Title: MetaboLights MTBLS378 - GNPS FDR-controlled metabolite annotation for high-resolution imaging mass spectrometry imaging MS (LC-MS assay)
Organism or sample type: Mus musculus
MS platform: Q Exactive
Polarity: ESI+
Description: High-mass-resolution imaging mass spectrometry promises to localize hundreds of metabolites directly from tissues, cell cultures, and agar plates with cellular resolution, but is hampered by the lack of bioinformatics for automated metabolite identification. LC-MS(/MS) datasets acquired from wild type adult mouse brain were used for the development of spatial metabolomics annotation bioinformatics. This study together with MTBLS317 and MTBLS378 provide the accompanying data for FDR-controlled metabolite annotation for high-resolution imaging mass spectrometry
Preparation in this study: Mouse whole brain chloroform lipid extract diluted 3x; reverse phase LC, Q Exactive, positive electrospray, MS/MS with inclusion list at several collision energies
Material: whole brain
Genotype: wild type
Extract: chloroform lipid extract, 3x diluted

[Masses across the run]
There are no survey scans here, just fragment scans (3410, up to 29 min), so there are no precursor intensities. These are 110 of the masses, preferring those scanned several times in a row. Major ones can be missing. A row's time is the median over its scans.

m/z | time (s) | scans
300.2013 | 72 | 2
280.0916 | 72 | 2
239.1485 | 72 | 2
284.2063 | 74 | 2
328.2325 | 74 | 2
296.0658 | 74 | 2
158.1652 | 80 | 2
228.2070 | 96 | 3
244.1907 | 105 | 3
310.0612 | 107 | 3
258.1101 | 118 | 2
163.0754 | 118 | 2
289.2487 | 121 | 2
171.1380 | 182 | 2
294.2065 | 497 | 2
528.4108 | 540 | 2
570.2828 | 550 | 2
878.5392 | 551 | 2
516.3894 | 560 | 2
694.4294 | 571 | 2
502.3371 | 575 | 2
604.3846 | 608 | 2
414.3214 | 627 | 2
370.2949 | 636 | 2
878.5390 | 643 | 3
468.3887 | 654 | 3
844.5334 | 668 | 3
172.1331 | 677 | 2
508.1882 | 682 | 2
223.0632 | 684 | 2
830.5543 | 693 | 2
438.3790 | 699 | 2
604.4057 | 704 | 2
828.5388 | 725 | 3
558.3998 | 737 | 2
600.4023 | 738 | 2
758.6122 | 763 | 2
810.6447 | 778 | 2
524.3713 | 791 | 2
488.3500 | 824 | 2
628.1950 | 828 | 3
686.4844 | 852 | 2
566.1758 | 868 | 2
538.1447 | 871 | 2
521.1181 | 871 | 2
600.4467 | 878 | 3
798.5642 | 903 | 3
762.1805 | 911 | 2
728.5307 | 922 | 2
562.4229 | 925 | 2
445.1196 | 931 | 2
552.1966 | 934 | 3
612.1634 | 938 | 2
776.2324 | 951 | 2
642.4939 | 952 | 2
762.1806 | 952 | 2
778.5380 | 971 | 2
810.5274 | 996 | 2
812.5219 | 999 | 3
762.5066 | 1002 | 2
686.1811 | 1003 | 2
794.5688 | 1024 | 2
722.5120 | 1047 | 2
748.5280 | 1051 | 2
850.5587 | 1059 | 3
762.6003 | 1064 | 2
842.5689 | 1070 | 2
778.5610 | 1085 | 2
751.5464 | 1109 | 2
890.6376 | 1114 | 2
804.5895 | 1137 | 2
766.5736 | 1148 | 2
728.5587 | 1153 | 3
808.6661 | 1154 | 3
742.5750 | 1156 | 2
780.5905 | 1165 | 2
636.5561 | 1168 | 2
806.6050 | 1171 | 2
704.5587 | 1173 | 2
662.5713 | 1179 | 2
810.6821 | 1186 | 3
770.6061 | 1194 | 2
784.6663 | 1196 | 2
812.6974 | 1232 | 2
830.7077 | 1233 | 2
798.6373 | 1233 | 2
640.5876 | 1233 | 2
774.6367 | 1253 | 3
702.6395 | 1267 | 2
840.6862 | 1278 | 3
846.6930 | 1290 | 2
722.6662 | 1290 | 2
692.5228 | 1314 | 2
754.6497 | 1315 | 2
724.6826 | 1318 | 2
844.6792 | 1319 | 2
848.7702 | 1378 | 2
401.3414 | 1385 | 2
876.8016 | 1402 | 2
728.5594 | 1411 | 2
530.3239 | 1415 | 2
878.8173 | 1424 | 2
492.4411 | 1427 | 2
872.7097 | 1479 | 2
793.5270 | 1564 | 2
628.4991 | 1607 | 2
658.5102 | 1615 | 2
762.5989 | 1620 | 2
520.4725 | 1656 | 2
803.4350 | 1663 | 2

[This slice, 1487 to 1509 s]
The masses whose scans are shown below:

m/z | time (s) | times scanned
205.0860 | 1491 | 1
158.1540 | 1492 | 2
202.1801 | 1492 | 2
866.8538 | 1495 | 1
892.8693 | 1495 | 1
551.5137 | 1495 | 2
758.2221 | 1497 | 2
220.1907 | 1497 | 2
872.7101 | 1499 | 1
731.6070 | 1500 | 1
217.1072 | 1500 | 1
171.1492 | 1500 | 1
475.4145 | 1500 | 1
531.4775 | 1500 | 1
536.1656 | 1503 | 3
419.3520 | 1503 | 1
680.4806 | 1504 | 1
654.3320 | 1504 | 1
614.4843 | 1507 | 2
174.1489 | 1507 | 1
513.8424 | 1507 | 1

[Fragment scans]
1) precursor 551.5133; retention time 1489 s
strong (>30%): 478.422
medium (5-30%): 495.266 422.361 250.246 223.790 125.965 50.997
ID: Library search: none. Candidate ion formulas, none certain: C34H67N2O3+ 0.23.

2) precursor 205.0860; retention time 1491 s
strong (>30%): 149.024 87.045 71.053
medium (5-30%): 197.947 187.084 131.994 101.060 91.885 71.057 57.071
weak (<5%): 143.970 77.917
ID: [M+H-H2O]+ of C12H14O4; best candidate, uncertain: Monobutyl phthalate, CCCCOC(=O)c1ccccc1C(=O)O. This scan alone may not settle the call. (p = 0.62).
Ranked candidates for C12H14O4 [M+H-H2O]+:
  Monobutyl phthalate, CCCCOC(=O)c1ccccc1C(=O)O, p=0.62
  something else, p=0.38
Peaks:
  57.071 C4H9+
  87.045 C4H7O2+
  101.060 C5H9O2+
  149.024 C8H5O3+

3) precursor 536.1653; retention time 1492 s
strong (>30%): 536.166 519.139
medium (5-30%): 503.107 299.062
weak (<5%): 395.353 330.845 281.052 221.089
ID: Likely siloxane background ion. This scan alone may not settle the call. (p = 0.93)

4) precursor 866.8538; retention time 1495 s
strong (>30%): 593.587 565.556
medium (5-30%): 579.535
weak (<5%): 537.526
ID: Ion formula probably C55H112NO5+.
Peaks:
  565.556 C37H73O3+
  593.587 C39H77O3+

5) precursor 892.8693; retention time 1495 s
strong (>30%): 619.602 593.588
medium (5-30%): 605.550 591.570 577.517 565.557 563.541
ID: Ion formula probably C57H114NO5+.
Peaks:
  563.541 C37H71O3+
  565.557 C37H73O3+
  591.570 C39H75O3+
  593.588 C39H77O3+
  619.602 C41H79O3+

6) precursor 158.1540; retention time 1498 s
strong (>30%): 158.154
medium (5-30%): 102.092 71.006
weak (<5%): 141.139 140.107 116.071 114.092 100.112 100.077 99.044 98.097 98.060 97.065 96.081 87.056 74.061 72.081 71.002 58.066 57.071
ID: Likely formula C9H19NO ([M+H]+, ion C9H20NO+). (p = 0.88).
Ranked candidates for C9H19NO [M+H]+:
  N,N-dibutylformamide, CCCCN(C=O)CCCC, p=0.12
  something else, p=0.88
Peaks:
  57.071 C4H9+
  58.066 C3H8N+
  72.081 C4H10N+
  74.061 C3H8NO+
  96.081 C6H10N+
  98.097 C6H12N+
  100.077 C5H10NO+
  100.112 C6H14N+
  102.092 C5H12NO+
  114.092 C6H12NO+
  158.154 C9H20NO+ precursor

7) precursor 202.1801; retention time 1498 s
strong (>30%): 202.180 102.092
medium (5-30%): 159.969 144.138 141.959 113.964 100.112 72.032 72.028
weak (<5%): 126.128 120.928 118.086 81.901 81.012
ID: Composition C11H24NO2+; not identified further. (p = 0.99).
Ranked candidates:
  Cyclohexyl isovalerate, CC(C)CC(=O)OC1CCCCC1 as [M+NH4]+, p=0.18
  4-Hydroxy-1-(2-hydroxyethyl)-2,2,6,6-tetramethylpiperidine, CC1(C)CC(O)CC(C)(C)N1CCO as [M+H]+, p=0.04
  2-Hexenyl 2-methylbutyrate, CCCC=CCOC(=O)C(C)CC as [M+NH4]+, p=0.03
  something else, p=0.75
Peaks:
  100.112 C6H14N+
  102.092 C5H12NO+
  118.086 C5H12NO2+
  126.128 C8H16N+
  144.138 C8H18NO+
  202.180 C11H24NO2+ precursor

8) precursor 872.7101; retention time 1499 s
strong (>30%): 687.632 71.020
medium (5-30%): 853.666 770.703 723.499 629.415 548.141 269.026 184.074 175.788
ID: Ion formula probably C50H99NO8P+. This scan alone may not settle the call.

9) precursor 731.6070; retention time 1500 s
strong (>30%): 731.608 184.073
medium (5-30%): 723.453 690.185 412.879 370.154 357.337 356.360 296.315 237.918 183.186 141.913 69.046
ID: Fragments are those of a sphingomyelin. Mass fits SM 36:1;O2, C41H83N2O6P, as [M+H]+. Sum composition; the individual chains are not resolved.
Peaks:
  69.046 C3H5N2+
  183.186 C11H23N2+
  184.073 C5H15NO4P+
  731.608 C41H84N2O6P+ precursor

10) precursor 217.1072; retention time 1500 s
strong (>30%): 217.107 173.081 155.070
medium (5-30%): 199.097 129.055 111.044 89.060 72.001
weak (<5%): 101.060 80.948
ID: [M+H]+ of C10H16O5; a weak lead is Lactone G (AA-DEG), O=C1CCCCC(=O)OCCOCCO1 or something close to it. (p = 0.64).
Ranked candidates:
  Lactone G (AA-DEG), O=C1CCCCC(=O)OCCOCCO1 as [M+H]+, p=0.32
  bis(2-hydroxyethyl) hexanedioate, O=C(CCCCC(=O)OCCO)OCCO as [M+H-H2O]+, p=0.07
  6-[2-(2-hydroxyethoxy)ethoxy]-6-oxohexanoic acid, O=C(O)CCCCC(=O)OCCOCCO as [M+H-H2O]+, p=0.06
  something else, p=0.55
Peaks:
  89.060 C4H9O2+
  111.044 C6H7O2+
  129.055 C6H9O3+
  155.070 C8H11O3+
  173.081 C8H13O4+
  199.097 C10H15O4+
  217.107 C10H17O5+ precursor

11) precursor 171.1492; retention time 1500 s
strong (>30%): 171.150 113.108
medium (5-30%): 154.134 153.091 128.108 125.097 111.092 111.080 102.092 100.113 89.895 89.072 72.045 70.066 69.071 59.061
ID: Likely formula C9H18N2O ([M+H]+, ion C9H19N2O+). (p = 0.85).
Peaks:
  59.061 C2H7N2+
  69.071 C5H9+
  70.066 C4H8N+
  72.045 C3H6NO+
  89.072 C3H9N2O+
  100.113 C6H14N+
  102.092 C5H12NO+
  111.080 C7H11O+
  111.092 C6H11N2+
  113.108 C6H13N2+
  125.097 C8H13O+
  128.108 C7H14NO+
  171.150 C9H19N2O+ precursor

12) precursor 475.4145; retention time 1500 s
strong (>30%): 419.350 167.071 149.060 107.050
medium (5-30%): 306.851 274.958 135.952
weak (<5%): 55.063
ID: [M+H]+ of C31H54O3; a weak lead is octadecyl 3-(3-tert-butyl-4-hydroxyphenyl)propanoate, CCCCCCCCCCCCCCCCCCOC(=O)CCc1ccc(O)c(C(C)(C)C)c1 or something close to it. (p = 0.52). Likely class: Fatty Acyls.
Ranked candidates for C31H54O3 [M+H]+:
  octadecyl 3-(3-tert-butyl-4-hydroxyphenyl)propanoate, CCCCCCCCCCCCCCCCCCOC(=O)CCc1ccc(O)c(C(C)(C)C)c1, p=0.35
  tetradecyl 3-(3,5-ditert-butyl-4-hydroxyphenyl)propanoate, CCCCCCCCCCCCCCOC(=O)CCc1cc(C(C)(C)C)c(O)c(C(C)(C)C)c1, p=0.06
  octadecan-2-yl 3-(3-tert-butyl-4-hydroxyphenyl)propanoate, CCCCCCCCCCCCCCCCC(C)OC(=O)CCc1ccc(O)c(C(C)(C)C)c1, p=0.04
  octadecyl 3-(2-tert-butyl-4-hydroxyphenyl)propanoate, CCCCCCCCCCCCCCCCCCOC(=O)CCc1ccc(O)cc1C(C)(C)C, p=0.04
  something else, p=0.51
Peaks:
  107.050 C7H7O+
  149.060 C9H9O2+
  167.071 C9H11O3+
  419.350 C27H47O3+

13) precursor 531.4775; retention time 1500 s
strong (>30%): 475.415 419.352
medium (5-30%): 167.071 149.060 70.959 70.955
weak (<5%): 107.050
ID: [M+H]+ of C35H62O3; probably Irganox 1076, CCCCCCCCCCCCCCCCCCOC(=O)CCc1cc(C(C)(C)C)c(O)c(C(C)(C)C)c1 or a near isomer. (p = 0.87). Likely class: Fatty Acyls.
Ranked candidates for C35H62O3 [M+H]+:
  Irganox 1076, CCCCCCCCCCCCCCCCCCOC(=O)CCc1cc(C(C)(C)C)c(O)c(C(C)(C)C)c1, p=0.37
  something else, p=0.63
Peaks:
  149.060 C9H9O2+
  167.071 C9H11O3+
  419.352 C27H47O3+
  475.415 C31H55O3+

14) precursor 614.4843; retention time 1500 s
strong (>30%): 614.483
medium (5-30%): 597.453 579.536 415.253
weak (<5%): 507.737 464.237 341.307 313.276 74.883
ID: Ion formula probably C31H68NO10+. This scan alone may not settle the call. (p = 0.71).
Ranked candidates for C31H64O10 [M+NH4]+:
  CCCCCCCCCCCCCOCCOCCOCCOCCOCCOCCOCCOCCOCCO, p=0.17
  something else, p=0.83
Peaks:
  313.276 C19H37O3+
  415.253 C18H39O10+
  597.453 C31H65O10+
  614.483 C31H68NO10+ precursor

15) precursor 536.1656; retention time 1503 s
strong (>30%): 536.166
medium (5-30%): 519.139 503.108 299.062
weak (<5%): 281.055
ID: Likely siloxane background ion. This scan alone may not settle the call. (p = 0.93)

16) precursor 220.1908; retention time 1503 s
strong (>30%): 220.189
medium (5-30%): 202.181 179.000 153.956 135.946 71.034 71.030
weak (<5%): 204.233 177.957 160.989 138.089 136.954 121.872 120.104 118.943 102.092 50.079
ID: Ion formula probably C11H26NO3+. This ion alone may not settle the call.

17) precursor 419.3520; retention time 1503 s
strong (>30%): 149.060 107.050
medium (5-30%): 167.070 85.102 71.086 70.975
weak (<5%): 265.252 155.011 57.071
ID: Composition C27H47O3+; not identified further. (p = 1.00). Likely class: Fatty Acyls. May be an in-source fragment.
Peaks:
  71.086 C5H11+
  85.102 C6H13+
  107.050 C7H7O+
  149.060 C9H9O2+
  167.070 C9H11O3+

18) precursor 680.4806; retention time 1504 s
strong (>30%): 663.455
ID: [M+NH4]+ of C42H63O4P; best candidate, uncertain: Tris(2,4-di-tert-butylphenyl)phosphate, CC(C)(C)c1ccc(OP(=O)(Oc2ccc(C(C)(C)C)cc2C(C)(C)C)Oc2ccc(C(C)(C)C)cc2C(C)(C)C)c(C(C)(C)C)c1. This scan alone may not settle the call. (p = 0.69).
Ranked candidates for C42H63O4P [M+NH4]+:
  Tris(2,4-di-tert-butylphenyl)phosphate, CC(C)(C)c1ccc(OP(=O)(Oc2ccc(C(C)(C)C)cc2C(C)(C)C)Oc2ccc(C(C)(C)C)cc2C(C)(C)C)c(C(C)(C)C)c1, p=0.69
  something else, p=0.31
Peaks:
  663.455 C42H64O4P+

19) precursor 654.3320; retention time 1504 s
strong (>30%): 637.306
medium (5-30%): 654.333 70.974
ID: [M+NH4]+ of C33H50O8P2; best candidate, uncertain: CC(C)(C)c1ccc(OP2(=O)OCC3(CO2)COP(=O)(Oc2ccc(C(C)(C)C)cc2C(C)(C)C)OC3)c(C(C)(C)C)c1. This scan alone may not settle the call. (p = 0.58).
Ranked candidates for C33H50O8P2 [M+NH4]+:
  CC(C)(C)c1ccc(OP2(=O)OCC3(CO2)COP(=O)(Oc2ccc(C(C)(C)C)cc2C(C)(C)C)OC3)c(C(C)(C)C)c1, p=0.58
  something else, p=0.42
Peaks:
  637.306 C33H51O8P2+
  654.333 C33H54NO8P2+ precursor

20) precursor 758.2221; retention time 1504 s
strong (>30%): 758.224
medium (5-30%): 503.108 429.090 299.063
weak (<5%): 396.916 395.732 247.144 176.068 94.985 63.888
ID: Likely siloxane background ion. This scan alone may not settle the call. (p = 0.93)

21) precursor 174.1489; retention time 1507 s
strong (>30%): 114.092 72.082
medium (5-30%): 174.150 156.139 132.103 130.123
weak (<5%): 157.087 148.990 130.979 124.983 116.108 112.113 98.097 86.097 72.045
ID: Likely formula C9H19NO2 ([M+H]+, ion C9H20NO2+). (p = 0.96).
Ranked candidates for C9H19NO2 [M+H]+:
  CC(=O)CC(C)NC(C)(C)CO (in silico), p=0.14
  something else, p=0.86
Peaks:
  72.082 C4H10N+
  112.113 C7H14N+
  114.092 C6H12NO+
  130.123 C7H16NO+
  132.103 C6H14NO2+
  156.139 C9H18NO+
  174.150 C9H20NO2+ precursor

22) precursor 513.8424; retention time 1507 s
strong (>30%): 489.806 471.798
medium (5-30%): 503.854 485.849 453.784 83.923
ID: Likely inorganic or metal-containing ion. (p = 0.80)

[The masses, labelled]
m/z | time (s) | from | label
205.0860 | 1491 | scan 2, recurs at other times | tentatively Monobutyl phthalate, C12H14O4 [M+H-H2O]+, usually a lab contaminant (perhaps background, or a peak's tail)
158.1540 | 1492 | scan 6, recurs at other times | probably C9H19NO [M+H]+ (perhaps background, or a peak's tail)
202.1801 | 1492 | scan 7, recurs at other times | C11H24NO2+ (perhaps background, or a peak's tail)
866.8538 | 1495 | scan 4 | tentatively C55H112NO5+
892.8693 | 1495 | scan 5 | tentatively C57H114NO5+
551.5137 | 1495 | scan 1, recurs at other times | unlabelled (perhaps background, or a peak's tail)
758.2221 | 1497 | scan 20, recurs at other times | probably a siloxane background ion (perhaps background, or a peak's tail)
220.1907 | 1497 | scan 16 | tentatively C11H26NO3+
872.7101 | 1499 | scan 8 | tentatively C50H99NO8P+
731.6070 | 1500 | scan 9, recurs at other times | SM 36:1;O2, C41H83N2O6P [M+H]+ (perhaps background, or a peak's tail)
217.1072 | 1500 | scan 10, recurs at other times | tentatively Lactone G (AA-DEG) or an isomer, C10H16O5 [M+H]+, usually a lab contaminant (perhaps background, or a peak's tail)
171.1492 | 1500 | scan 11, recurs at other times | probably C9H18N2O [M+H]+ (perhaps background, or a peak's tail)
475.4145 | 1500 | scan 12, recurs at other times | tentatively octadecyl 3-(3-tert-butyl-4-hydroxyphenyl)propanoate or an isomer, C31H54O3 [M+H]+, usually a lab contaminant (perhaps background, or a peak's tail)
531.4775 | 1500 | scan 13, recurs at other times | likely Irganox 1076 or an isomer, C35H62O3 [M+H]+, usually a lab contaminant (perhaps background, or a peak's tail)
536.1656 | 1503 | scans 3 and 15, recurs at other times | probably a siloxane background ion (perhaps background, or a peak's tail)
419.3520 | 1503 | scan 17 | C27H47O3+
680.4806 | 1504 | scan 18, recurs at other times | tentatively Tris(2,4-di-tert-butylphenyl)phosphate, C42H63O4P [M+NH4]+, usually a lab contaminant (perhaps background, or a peak's tail)
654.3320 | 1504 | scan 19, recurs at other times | tentatively CC(C)(C)c1ccc(OP2(=O)OCC3(CO2)COP(=O)(Oc2ccc(C(C)(C)C)cc2C(C)(C)C)OC3)c(C(C)(C)C)c1, C33H50O8P2 [M+NH4]+, usually a lab contaminant (perhaps background, or a peak's tail)
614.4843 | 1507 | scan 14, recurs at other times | tentatively C31H68NO10+ (perhaps background, or a peak's tail)
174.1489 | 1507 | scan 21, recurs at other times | probably C9H19NO2 [M+H]+ (perhaps background, or a peak's tail)
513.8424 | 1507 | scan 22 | probably an inorganic or metal-containing ion